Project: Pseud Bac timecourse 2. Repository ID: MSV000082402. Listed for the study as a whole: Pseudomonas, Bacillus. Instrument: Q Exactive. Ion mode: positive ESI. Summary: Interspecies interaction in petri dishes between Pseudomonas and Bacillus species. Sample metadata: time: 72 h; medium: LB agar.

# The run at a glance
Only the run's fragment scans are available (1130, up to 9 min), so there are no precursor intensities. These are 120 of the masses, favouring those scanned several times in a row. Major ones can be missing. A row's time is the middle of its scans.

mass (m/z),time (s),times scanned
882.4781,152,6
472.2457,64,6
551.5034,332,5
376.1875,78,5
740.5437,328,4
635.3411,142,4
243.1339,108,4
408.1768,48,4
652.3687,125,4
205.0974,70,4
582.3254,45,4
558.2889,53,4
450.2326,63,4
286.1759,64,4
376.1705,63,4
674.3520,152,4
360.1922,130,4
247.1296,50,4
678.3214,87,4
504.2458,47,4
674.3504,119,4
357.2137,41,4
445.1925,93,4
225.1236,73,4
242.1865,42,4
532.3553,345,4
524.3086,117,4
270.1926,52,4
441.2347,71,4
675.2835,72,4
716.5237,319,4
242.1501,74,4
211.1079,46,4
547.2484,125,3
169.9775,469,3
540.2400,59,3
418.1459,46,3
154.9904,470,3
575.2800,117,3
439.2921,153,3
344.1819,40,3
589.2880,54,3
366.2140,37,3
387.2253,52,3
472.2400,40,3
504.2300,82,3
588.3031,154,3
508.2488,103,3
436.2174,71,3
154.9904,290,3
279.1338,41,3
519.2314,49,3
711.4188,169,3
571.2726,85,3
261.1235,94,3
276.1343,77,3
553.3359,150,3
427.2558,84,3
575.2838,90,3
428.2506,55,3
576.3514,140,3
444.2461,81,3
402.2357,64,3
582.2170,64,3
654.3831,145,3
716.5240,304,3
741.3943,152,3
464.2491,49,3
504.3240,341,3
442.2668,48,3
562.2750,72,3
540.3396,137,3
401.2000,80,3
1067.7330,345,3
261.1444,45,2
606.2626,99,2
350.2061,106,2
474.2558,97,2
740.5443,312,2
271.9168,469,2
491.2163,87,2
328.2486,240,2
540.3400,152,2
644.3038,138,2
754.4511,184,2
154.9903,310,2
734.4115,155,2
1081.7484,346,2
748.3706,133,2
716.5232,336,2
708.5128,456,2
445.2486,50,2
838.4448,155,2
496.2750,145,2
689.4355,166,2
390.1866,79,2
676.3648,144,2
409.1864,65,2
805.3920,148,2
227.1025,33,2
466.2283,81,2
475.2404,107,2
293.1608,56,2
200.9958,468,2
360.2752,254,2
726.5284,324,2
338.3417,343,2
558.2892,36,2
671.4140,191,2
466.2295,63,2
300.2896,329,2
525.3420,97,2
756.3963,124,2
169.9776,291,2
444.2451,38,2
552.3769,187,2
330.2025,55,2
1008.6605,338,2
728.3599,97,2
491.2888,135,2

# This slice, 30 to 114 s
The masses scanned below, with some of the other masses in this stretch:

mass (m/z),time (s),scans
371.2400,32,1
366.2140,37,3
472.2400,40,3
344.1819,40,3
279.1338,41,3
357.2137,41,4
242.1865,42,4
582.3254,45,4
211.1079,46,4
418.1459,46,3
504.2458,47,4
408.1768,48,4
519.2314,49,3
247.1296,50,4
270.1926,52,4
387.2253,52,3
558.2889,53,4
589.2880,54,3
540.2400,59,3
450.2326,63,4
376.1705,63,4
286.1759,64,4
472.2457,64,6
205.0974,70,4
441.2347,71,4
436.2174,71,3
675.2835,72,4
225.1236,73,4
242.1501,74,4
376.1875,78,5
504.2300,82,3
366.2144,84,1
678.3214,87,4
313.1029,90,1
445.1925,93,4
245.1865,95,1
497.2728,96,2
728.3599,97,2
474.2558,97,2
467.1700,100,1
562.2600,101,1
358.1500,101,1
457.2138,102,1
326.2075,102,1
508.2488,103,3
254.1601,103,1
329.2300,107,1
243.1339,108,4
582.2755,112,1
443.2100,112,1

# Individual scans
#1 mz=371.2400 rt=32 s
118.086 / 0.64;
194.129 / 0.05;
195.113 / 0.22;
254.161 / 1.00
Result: Fragments with one fitting formula: 118.086 C5H12NO2+.

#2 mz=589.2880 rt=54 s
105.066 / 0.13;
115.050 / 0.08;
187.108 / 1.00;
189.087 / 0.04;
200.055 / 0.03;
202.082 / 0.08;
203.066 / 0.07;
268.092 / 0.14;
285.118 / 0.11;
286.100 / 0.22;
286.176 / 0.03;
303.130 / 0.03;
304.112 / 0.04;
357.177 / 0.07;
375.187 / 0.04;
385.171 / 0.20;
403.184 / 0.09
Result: Fragments with one fitting formula: 115.050 C4H7N2O2+, 105.066 C3H9N2O2+.

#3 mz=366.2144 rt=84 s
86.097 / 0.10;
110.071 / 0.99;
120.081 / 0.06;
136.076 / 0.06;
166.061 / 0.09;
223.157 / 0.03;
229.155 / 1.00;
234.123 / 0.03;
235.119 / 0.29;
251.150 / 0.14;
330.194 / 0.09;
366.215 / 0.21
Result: Likely formula C17H27N5O4 ([M+H]+, ion C17H28N5O4+).
Chance of each structure for C17H27N5O4 [M+H]+:
  CC(C)CC(NC(=O)C1CCCN1C(=O)C(N)Cc1cnc[nH]1)C(=O)O, p=29%
  CCC(C)C(NC(=O)C1CCCN1C(=O)C(N)Cc1cnc[nH]1)C(=O)O, p=21%
  other, p=50%
Peak formulas, by exact mass:
  366.215 = precursor
  330.194 = C17H24N5O2+
  251.150 = C12H19N4O2+
  235.119 = C11H15N4O2+
  229.155 = C11H21N2O3+
  166.061 = C7H8N3O2+
  136.076 = C8H10NO+
  120.081 = C8H10N+
  110.071 = C5H8N3+
  86.097 = C5H12N+

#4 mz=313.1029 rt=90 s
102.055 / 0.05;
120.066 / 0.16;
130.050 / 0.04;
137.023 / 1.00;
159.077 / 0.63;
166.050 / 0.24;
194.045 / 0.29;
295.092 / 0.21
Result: Tentatively CC(O)C(NC(=O)CNC(=O)c1cccc(O)c1O)C(=O)O or a related isomer (C13H16N2O7, [M+H]+).
Peak formulas, by exact mass:
  295.092 = C13H15N2O6+
  194.045 = C9H8NO4+
  166.050 = C8H8NO3+
  159.077 = C6H11N2O3+
  137.023 = C7H5O3+
  120.066 = C4H10NO3+
  102.055 = C4H8NO2+

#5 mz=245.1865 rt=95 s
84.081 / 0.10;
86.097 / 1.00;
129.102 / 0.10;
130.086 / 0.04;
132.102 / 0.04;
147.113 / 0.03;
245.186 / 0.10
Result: Tentatively Leucylleucine, CC(C)CC(N)C(=O)NC(CC(C)C)C(=O)O or a related isomer (C12H24N2O3, [M+H]+).
Chance of each structure for C12H24N2O3 [M+H]+:
  Leucylleucine, CC(C)CC(N)C(=O)NC(CC(C)C)C(=O)O, p=12%
  Isoleucylisoleucine, CCC(C)C(N)C(=O)NC(C(=O)O)C(C)CC, p=6%
  H-Leu-Ile-OH, CCC(C)C(NC(=O)C(N)CC(C)C)C(=O)O, p=6%
  H-Ile-Leu-OH, CCC(C)C(N)C(=O)NC(CC(C)C)C(=O)O, p=3%
  other, p=73%
Peak formulas, by exact mass:
  245.186 = precursor
  130.086 = C6H12NO2+
  129.102 = C6H13N2O+
  86.097 = C5H12N+
  84.081 = C5H10N+

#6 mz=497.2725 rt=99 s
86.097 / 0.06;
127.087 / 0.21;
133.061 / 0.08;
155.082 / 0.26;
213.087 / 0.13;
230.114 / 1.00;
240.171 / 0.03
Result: Tentatively CCC(C)C(NC(=O)C1CCCN1C(=O)CN)C(=O)N1CCCC1C(=O)NC(CC(N)=O)C(=O)O or a related isomer (C22H36N6O7, [M+H]+). Class: Polypeptides.
Peak formulas, by exact mass:
  230.114 = C9H16N3O4+
  213.087 = C9H13N2O4+
  155.082 = C7H11N2O2+
  133.061 = C4H9N2O3+
  127.087 = C6H11N2O+
  86.097 = C5H12N+

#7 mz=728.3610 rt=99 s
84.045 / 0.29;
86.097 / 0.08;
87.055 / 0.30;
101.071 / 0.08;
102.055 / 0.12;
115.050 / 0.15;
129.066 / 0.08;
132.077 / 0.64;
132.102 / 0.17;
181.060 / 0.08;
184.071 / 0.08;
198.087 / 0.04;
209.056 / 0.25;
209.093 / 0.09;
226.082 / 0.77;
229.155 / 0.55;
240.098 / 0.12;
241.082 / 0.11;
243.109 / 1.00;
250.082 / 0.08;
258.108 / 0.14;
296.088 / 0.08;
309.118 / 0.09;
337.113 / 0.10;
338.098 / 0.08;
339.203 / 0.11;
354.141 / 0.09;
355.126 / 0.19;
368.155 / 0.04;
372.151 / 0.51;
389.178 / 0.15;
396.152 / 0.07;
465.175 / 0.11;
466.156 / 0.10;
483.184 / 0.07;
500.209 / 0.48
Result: Likely formula C30H49N9O12 ([M+H]+, ion C30H50N9O12+).
Peak formulas, by exact mass:
  500.209 = C19H30N7O9+
  483.184 = C19H27N6O9+
  466.156 = C19H24N5O9+
  258.108 = C10H16N3O5+
  250.082 = C11H12N3O4+
  243.109 = C9H15N4O4+
  241.082 = C10H13N2O5+
  240.098 = C10H14N3O4+
  229.155 = C11H21N2O3+
  226.082 = C9H12N3O4+
  209.093 = C10H13N2O3+
  209.056 = C9H9N2O4+
  198.087 = C8H12N3O3+
  184.071 = C7H10N3O3+
  181.060 = C8H9N2O3+
  132.102 = C6H14NO2+
  132.077 = C4H10N3O2+
  129.066 = C5H9N2O2+
  115.050 = C4H7N2O2+
  102.055 = C4H8NO2+
  101.071 = C4H9N2O+
  87.055 = C3H7N2O+
  86.097 = C5H12N+
  84.045 = C4H6NO+

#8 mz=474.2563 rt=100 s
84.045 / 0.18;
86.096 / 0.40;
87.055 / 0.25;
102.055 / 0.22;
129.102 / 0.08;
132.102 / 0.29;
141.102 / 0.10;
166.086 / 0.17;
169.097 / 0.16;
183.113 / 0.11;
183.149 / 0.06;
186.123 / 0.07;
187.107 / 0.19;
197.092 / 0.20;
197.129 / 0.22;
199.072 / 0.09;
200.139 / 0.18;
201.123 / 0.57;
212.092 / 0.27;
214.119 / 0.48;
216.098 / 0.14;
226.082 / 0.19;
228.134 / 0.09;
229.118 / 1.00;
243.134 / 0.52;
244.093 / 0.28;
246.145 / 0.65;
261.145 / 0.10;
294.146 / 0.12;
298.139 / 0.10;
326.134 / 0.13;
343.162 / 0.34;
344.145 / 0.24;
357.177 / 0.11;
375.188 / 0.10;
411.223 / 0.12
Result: Tentative composition C20H36N5O8+.
Peak formulas, by exact mass:
  411.223 = C19H31N4O6+
  375.188 = C15H27N4O7+
  357.177 = C15H25N4O6+
  344.145 = C14H22N3O7+
  343.162 = C14H23N4O6+
  326.134 = C14H20N3O6+
  298.139 = C13H20N3O5+
  294.146 = C14H20N3O4+
  261.145 = C11H21N2O5+
  246.145 = C10H20N3O4+
  244.093 = C9H14N3O5+
  243.134 = C11H19N2O4+
  229.118 = C10H17N2O4+
  228.134 = C10H18N3O3+
  226.082 = C9H12N3O4+
  216.098 = C8H14N3O4+
  214.119 = C9H16N3O3+
  212.092 = C10H14NO4+
  201.123 = C9H17N2O3+
  200.139 = C9H18N3O2+
  199.072 = C8H11N2O4+
  197.129 = C10H17N2O2+
  197.092 = C9H13N2O3+
  187.107 = C8H15N2O3+
  186.123 = C8H16N3O2+
  183.149 = C10H19N2O+
  183.113 = C9H15N2O2+
  169.097 = C8H13N2O2+
  166.086 = C9H12NO2+
  141.102 = C7H13N2O+
  132.102 = C6H14NO2+
  129.102 = C6H13N2O+
  102.055 = C4H8NO2+
  87.055 = C3H7N2O+
  86.096 = C5H12N+
  84.045 = C4H6NO+

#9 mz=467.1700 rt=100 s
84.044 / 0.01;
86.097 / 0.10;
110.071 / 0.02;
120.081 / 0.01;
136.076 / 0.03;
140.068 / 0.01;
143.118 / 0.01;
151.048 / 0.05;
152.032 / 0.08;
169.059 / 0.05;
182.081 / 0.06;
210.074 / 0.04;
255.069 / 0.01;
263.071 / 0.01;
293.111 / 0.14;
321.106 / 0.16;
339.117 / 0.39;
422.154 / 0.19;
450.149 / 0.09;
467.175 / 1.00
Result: Fragments with one fitting formula: 136.076 C8H10NO+, 86.097 C5H12N+. Often a marker: 86.097 (leucine or isoleucine immonium); isomers are possible.

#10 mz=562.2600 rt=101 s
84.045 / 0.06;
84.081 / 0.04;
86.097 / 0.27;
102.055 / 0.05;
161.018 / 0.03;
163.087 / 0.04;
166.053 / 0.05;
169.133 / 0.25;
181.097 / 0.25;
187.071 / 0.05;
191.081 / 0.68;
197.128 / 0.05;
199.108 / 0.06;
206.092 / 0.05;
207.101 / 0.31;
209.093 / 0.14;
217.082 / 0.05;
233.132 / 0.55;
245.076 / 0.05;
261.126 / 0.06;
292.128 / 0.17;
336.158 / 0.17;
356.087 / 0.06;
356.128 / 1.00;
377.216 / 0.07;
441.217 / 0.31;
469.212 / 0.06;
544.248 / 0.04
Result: Fragments with one fitting formula: 102.055 C4H8NO2+, 86.097 C5H12N+, 84.045 C4H6NO+. Often a marker: 86.097 (leucine or isoleucine immonium); isomers are possible.

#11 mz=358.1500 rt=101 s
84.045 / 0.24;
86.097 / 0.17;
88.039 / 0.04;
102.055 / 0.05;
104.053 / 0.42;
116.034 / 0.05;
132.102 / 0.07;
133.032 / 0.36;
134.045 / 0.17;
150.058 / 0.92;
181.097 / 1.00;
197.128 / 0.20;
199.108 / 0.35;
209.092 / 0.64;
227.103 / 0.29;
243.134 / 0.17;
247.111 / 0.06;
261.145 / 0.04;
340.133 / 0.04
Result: Fragments with one fitting formula: 132.102 C6H14NO2+, 102.055 C4H8NO2+, 86.097 C5H12N+, 84.045 C4H6NO+. Often a marker: 86.097 (leucine or isoleucine immonium), 84.045 (glutamate or glutamine fragment); isomers are possible.

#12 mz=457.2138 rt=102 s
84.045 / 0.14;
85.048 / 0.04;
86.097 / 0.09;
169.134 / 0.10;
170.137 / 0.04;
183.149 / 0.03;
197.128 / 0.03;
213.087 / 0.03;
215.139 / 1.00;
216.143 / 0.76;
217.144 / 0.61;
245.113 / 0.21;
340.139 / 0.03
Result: Fragments with one fitting formula: 169.134 C9H17N2O+, 86.097 C5H12N+, 84.045 C4H6NO+.

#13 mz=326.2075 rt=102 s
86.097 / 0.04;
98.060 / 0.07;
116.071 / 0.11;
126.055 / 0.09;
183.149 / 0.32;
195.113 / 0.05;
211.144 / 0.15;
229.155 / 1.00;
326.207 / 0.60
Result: Likely formula C16H27N3O4 ([M+H]+, ion C16H28N3O4+). Class: Polypeptides.
Chance of each structure for C16H27N3O4 [M+H]+:
  Pro-Ile-Pro, CCC(C)C(NC(=O)C1CCCN1)C(=O)N1CCCC1C(=O)O, p=20%
  Pro-Pro-Ile, CCC(C)C(NC(=O)C1CCCN1C(=O)C1CCCN1)C(=O)O, p=11%
  Pro-Leu-Pro, CC(C)CC(NC(=O)C1CCCN1)C(=O)N1CCCC1C(=O)O, p=8%
  Pro-Pro-Leu, CC(C)CC(NC(=O)C1CCCN1C(=O)C1CCCN1)C(=O)O, p=5%
  other, p=56%
Peak formulas, by exact mass:
  326.207 = precursor
  229.155 = C11H21N2O3+
  211.144 = C11H19N2O2+
  195.113 = C10H15N2O2+
  183.149 = C10H19N2O+
  126.055 = C6H8NO2+
  116.071 = C5H10NO2+
  98.060 = C5H8NO+

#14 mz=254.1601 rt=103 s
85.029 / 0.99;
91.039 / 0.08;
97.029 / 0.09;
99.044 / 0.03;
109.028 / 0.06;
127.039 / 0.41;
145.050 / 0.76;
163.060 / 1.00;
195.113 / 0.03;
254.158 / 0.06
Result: Likely formula C10H20O6 ([M+NH4]+, ion C10H24NO6+). Some main peaks are unassigned, so the spectrum may be mixed.

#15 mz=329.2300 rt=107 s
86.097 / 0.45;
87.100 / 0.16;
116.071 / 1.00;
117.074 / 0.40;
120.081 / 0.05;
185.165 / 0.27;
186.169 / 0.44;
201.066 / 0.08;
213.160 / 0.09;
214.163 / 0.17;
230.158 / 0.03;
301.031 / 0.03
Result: Fragments with one fitting formula: 120.081 C8H10N+, 116.071 C5H10NO2+, 86.097 C5H12N+. Often a marker: 86.097 (leucine or isoleucine immonium); isomers are possible.

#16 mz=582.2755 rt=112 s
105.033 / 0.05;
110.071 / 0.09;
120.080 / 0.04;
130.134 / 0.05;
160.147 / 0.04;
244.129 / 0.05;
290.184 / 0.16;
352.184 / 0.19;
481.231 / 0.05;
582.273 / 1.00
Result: Likely formula C24H41N5O10 ([M+Na]+, ion C24H41N5NaO10+). A better scan would help confirm this.
Peak formulas, by exact mass:
  582.273 = precursor
  481.231 = C22H33N4O8+
  290.184 = C14H25N3NaO2+
  244.129 = C10H18N3O4+
  130.134 = C6H16N3+
  120.080 = C8H10N+
  110.071 = C5H8N3+

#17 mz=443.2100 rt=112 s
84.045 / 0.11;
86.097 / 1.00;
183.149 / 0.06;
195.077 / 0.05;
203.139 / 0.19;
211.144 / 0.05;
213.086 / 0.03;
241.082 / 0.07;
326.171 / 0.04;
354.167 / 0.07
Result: Fragments with one fitting formula: 86.097 C5H12N+, 84.045 C4H6NO+. Often a marker: 86.097 (leucine or isoleucine immonium); isomers are possible.

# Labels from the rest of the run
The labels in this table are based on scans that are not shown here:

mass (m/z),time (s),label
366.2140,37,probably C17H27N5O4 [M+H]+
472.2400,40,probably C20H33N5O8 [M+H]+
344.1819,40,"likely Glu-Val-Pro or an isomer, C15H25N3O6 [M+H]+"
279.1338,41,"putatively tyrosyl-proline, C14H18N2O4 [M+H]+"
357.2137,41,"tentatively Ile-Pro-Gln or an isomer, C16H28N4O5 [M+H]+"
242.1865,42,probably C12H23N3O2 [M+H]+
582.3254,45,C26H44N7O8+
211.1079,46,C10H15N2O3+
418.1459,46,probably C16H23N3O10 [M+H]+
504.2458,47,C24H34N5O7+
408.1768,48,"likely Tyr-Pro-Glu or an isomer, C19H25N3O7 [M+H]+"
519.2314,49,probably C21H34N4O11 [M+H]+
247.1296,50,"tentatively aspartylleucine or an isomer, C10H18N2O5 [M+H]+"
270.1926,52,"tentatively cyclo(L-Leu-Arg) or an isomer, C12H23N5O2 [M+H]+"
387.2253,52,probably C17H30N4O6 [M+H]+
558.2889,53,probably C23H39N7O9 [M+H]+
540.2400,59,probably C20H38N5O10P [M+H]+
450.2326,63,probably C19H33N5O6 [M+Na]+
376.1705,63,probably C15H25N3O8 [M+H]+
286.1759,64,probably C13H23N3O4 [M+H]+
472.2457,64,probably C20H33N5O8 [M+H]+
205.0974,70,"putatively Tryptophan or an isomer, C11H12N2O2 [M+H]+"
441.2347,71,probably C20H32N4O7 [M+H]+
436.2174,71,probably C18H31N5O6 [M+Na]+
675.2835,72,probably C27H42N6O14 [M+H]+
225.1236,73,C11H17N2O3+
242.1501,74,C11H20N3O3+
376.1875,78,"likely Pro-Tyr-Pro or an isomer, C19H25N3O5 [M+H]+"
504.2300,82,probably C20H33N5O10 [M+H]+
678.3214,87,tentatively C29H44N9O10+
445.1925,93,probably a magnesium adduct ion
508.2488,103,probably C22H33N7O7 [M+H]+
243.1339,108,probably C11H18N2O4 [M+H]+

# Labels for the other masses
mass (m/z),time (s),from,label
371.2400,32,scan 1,unlabelled
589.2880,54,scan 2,unlabelled
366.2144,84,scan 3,probably C17H27N5O4 [M+H]+
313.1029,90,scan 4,"tentatively CC(O)C(NC(=O)CNC(=O)c1cccc(O)c1O)C(=O)O or an isomer, C13H16N2O7 [M+H]+"
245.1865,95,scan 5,"tentatively Leucylleucine or an isomer, C12H24N2O3 [M+H]+"
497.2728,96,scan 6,"tentatively CCC(C)C(NC(=O)C1CCCN1C(=O)CN)C(=O)N1CCCC1C(=O)NC(CC(N)=O)C(=O)O or an isomer, C22H36N6O7 [M+H]+"
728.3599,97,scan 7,probably C30H49N9O12 [M+H]+
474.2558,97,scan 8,tentatively C20H36N5O8+
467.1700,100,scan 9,unlabelled
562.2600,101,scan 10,unlabelled
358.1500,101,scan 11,unlabelled
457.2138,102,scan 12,unlabelled
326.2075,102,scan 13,probably C16H27N3O4 [M+H]+
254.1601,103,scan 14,probably C10H20O6 [M+NH4]+ (the spectrum may be mixed)
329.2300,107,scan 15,unlabelled
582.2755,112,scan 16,probably C24H41N5O10 [M+Na]+
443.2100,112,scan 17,unlabelled